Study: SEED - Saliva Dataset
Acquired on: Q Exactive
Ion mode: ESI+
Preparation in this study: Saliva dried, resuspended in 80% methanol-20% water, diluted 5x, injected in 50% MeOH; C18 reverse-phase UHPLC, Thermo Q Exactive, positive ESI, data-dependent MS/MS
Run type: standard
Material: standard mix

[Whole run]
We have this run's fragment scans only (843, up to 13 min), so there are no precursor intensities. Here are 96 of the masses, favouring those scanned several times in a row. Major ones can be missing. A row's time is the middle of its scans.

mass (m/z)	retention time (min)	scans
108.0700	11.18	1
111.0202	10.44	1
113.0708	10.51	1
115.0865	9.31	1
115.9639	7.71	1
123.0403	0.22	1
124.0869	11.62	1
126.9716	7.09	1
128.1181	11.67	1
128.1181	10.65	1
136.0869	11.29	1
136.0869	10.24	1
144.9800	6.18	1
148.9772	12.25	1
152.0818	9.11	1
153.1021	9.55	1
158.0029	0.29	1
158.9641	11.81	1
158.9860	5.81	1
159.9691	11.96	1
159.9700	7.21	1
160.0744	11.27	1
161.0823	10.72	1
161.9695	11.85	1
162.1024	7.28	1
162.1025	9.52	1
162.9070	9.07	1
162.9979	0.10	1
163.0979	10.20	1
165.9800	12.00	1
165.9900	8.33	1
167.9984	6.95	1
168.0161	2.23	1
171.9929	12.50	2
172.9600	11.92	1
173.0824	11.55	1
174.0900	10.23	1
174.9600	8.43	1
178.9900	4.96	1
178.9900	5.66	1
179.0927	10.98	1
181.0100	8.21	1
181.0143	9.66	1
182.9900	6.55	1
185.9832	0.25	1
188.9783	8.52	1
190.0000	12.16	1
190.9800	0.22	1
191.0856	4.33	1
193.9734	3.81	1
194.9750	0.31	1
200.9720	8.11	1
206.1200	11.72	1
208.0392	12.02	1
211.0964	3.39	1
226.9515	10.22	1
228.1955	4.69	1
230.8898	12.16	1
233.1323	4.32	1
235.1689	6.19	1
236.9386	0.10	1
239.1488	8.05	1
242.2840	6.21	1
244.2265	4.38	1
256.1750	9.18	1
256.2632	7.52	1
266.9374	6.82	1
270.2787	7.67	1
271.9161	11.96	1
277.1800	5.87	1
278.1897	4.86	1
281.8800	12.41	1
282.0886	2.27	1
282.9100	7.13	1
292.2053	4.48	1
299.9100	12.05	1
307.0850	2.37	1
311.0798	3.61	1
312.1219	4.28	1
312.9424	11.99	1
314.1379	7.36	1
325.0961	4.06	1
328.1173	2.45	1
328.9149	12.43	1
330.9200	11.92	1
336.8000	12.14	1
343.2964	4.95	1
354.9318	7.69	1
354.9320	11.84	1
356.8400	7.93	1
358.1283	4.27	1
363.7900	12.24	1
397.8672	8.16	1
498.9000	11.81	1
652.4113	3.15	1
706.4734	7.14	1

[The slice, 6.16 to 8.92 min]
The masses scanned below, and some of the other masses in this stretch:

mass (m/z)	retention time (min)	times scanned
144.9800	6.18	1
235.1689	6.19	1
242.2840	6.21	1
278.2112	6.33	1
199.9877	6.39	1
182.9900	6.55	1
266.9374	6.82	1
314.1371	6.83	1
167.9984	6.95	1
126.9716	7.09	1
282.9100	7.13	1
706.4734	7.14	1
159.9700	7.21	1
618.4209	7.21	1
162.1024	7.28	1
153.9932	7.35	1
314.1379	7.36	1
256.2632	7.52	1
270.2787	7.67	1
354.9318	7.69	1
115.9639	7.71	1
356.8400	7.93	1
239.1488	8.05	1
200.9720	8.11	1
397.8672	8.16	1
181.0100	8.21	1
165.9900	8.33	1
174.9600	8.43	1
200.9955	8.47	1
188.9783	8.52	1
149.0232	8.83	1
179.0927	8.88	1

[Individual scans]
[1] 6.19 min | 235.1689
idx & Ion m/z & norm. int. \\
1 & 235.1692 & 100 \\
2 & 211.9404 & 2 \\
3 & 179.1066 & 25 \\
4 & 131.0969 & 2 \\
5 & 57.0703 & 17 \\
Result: Likely formula C15H22O2 ([M+H]+, ion C15H23O2+).
Fragment ions: 57.0703 C4H9+; 179.1066 C11H15O2+ (C4H8 lost); 235.1692 C15H23O2+ precursor
Structure candidates for C15H22O2 [M+H]+, most likely first: 0.36 3,5-Ditert-butyl-4-hydroxybenzaldehyde, CC(C)(C)c1cc(C=O)cc(C(C)(C)C)c1O; 0.05 3,5-Di-tert-butylsalicylaldehyde, CC(C)(C)c1cc(C=O)c(O)c(C(C)(C)C)c1; 0.59 none of these

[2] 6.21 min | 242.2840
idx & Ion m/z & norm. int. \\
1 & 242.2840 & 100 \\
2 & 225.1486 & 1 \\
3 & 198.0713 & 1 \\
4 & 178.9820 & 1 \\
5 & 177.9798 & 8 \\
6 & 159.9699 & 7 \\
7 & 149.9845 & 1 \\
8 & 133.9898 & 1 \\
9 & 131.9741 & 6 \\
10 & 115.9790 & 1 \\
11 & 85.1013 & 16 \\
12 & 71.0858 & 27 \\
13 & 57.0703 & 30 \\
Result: Ion formula C16H36N+; adduct and structure open. Class: Organonitrogen compounds.
Fragment ions: 57.0703 C4H9+; 71.0858 C5H11+; 85.1013 C6H13+; 242.2840 C16H36N+ precursor

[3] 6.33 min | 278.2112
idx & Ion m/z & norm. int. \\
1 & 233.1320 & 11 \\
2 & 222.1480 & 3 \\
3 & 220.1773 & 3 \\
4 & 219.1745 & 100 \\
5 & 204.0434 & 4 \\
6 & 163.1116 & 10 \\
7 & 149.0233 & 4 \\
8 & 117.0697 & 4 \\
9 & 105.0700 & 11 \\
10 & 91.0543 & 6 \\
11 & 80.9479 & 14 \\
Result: Ion formula C17H28NO2+; adduct and structure open.
Fragment ions: 91.0543 C7H7+; 105.0700 C8H9+; 163.1116 C11H15O+; 219.1745 C15H23O+ (C2H5NO lost)

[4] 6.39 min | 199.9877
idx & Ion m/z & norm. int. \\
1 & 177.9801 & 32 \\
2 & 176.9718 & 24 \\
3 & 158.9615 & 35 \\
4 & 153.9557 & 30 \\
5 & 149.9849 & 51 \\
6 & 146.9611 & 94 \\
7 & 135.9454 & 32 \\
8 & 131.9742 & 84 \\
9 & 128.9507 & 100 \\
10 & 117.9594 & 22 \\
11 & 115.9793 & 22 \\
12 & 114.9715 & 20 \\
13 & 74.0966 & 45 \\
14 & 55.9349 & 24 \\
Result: Likely inorganic or metal-containing ion.

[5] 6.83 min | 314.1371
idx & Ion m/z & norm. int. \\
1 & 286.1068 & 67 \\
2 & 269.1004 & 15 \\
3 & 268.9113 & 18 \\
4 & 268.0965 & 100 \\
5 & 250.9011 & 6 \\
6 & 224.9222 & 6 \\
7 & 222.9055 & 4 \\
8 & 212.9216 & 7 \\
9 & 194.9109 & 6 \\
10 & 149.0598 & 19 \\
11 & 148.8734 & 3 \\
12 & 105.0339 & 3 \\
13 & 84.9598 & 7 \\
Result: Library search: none. Tentative formulas, best first: C18H20NO4+, score 0.64. Assuming C18H20NO4+: assigned ions: 286.1068 C16H16NO4+, 268.0965 C16H14NO3+, 149.0598 C9H9O2+. Precursor loses C2H4 to 286.1068, C2H6O to 268.0965.

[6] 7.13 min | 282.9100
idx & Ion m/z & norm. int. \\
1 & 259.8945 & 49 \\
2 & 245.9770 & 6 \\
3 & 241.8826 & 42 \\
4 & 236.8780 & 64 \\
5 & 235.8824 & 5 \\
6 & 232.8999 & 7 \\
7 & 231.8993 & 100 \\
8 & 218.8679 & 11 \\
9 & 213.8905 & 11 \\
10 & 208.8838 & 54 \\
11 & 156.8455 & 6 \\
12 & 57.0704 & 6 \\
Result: Likely inorganic or metal-containing ion.

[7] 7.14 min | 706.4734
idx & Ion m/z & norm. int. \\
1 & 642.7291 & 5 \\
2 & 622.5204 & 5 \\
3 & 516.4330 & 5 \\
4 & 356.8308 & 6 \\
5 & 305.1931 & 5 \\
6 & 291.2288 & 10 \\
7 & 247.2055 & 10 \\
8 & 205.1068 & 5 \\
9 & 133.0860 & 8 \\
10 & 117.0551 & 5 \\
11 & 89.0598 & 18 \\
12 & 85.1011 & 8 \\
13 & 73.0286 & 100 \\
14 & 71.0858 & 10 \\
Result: Likely formula C36H64O12 ([M+NH4]+, ion C36H68NO12+).
Fragment ions: 71.0858 C5H11+; 73.0286 C3H5O2+; 85.1011 C6H13+; 89.0598 C4H9O2+; 117.0551 C5H9O3+; 133.0860 C6H13O3+; 205.1068 C9H17O5+; 247.2055 C17H27O+
Structure candidates for C36H64O12 [M+NH4]+, most likely first: 0.15 CCCCCCCCCc1ccc(OCCOCCOCCOCCOCCOCCOCCOCCOCCOCCOC=O)cc1 (in silico); 0.08 CCCCCCCCCc1ccc(OCCOCCOCCOCCOCCOCCOCCOCCOCCOCC(=O)OC)cc1; 0.07 CCCCCCCCCc1ccc(OCCOCCOCCOCCOCCOCCOCCOCCOCCOCCC(=O)O)cc1; 0.70 none of these

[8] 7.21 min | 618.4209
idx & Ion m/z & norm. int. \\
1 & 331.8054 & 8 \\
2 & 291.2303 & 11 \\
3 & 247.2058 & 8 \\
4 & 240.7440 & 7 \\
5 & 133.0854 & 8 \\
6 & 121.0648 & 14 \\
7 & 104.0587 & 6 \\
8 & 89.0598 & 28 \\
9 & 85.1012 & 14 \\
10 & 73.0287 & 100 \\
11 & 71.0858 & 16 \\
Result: Ion formula probably C32H60NO10+.
Fragment ions: 71.0858 C5H11+; 73.0287 C3H5O2+; 85.1012 C6H13+; 89.0598 C4H9O2+; 121.0648 C8H9O+; 133.0854 C6H13O3+; 247.2058 C17H27O+; 291.2303 C19H31O2+
Structure candidates for C32H56O10 [M+NH4]+, most likely first: 0.10 CCCCCCCCCc1ccc(OCCOCCOCCOCCOCCOCCOCCOCCOC=O)cc1 (in silico); 0.04 CCCCCCCCCc1ccc(OCCOCCOCCOCCOCCOCCOCCOCCC(=O)O)cc1; 0.86 none of these

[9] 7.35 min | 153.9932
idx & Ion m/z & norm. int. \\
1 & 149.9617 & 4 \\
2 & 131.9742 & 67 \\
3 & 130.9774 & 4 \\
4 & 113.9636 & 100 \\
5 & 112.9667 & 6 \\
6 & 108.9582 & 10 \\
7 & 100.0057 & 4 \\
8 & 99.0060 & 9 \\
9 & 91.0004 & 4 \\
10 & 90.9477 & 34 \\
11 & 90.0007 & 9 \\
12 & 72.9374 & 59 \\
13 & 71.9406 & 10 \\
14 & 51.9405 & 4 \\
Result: Likely inorganic or metal-containing ion.

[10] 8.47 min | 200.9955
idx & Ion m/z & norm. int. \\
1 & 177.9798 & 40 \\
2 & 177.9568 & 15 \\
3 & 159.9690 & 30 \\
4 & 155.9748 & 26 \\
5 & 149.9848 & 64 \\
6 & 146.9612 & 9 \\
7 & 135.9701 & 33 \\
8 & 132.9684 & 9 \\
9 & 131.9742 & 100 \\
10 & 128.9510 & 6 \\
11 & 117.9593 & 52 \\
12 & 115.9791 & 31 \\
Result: Likely inorganic or metal-containing ion.

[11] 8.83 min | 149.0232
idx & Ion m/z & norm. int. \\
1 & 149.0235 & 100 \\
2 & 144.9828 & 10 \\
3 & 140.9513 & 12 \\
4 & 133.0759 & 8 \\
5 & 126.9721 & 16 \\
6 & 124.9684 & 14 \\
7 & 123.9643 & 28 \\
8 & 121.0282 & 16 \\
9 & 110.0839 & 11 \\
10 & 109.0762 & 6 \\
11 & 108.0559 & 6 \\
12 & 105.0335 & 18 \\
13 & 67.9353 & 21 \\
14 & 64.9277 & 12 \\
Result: Ion formula C8H5O3+; adduct and structure open.

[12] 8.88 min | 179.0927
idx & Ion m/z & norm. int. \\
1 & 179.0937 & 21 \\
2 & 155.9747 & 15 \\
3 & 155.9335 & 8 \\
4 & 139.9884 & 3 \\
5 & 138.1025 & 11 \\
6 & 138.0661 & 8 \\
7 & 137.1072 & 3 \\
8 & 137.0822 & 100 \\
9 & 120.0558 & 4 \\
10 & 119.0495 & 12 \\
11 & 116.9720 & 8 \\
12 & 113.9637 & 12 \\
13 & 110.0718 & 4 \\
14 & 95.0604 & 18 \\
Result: Likely formula C8H10N4O ([M+H]+, ion C8H11N4O+).
Fragment ions: 95.0604 C5H7N2+ (C3H4N2O lost); 137.0822 C6H9N4+ (C2H2O lost); 138.0661 C6H8N3O+ (C2H3N lost); 179.0937 C8H11N4O+ precursor

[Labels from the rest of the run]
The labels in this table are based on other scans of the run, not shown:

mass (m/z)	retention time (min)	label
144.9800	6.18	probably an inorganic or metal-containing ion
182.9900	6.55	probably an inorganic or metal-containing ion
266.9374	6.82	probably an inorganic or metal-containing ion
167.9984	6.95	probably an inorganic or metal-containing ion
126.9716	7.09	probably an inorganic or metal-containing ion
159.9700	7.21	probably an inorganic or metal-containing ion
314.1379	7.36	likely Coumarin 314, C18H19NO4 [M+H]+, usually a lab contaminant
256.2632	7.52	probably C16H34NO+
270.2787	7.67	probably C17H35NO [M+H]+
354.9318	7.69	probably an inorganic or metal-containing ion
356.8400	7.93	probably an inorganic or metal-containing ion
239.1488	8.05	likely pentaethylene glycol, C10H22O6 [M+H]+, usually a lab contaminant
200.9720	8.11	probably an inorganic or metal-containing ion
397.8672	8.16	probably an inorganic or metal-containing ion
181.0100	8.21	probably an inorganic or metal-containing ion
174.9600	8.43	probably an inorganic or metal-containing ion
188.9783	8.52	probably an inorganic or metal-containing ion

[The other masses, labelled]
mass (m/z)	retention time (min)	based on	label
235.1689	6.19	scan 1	probably C15H22O2 [M+H]+
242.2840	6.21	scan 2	C16H36N+
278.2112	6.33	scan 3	C17H28NO2+
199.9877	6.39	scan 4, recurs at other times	probably an inorganic or metal-containing ion (perhaps background, or a peak's tail)
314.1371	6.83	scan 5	unknown
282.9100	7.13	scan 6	probably an inorganic or metal-containing ion
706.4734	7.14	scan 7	probably C36H64O12 [M+NH4]+, in a PEG-type series, so probably a contaminant
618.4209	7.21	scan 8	tentatively C32H60NO10+, in a PEG-type series, so probably a contaminant
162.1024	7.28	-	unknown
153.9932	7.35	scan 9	probably an inorganic or metal-containing ion
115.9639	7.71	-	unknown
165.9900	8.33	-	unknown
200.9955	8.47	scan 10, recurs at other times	probably an inorganic or metal-containing ion (perhaps background, or a peak's tail)
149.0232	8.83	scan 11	probably C8H5O3+
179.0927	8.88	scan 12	probably C8H10N4O [M+H]+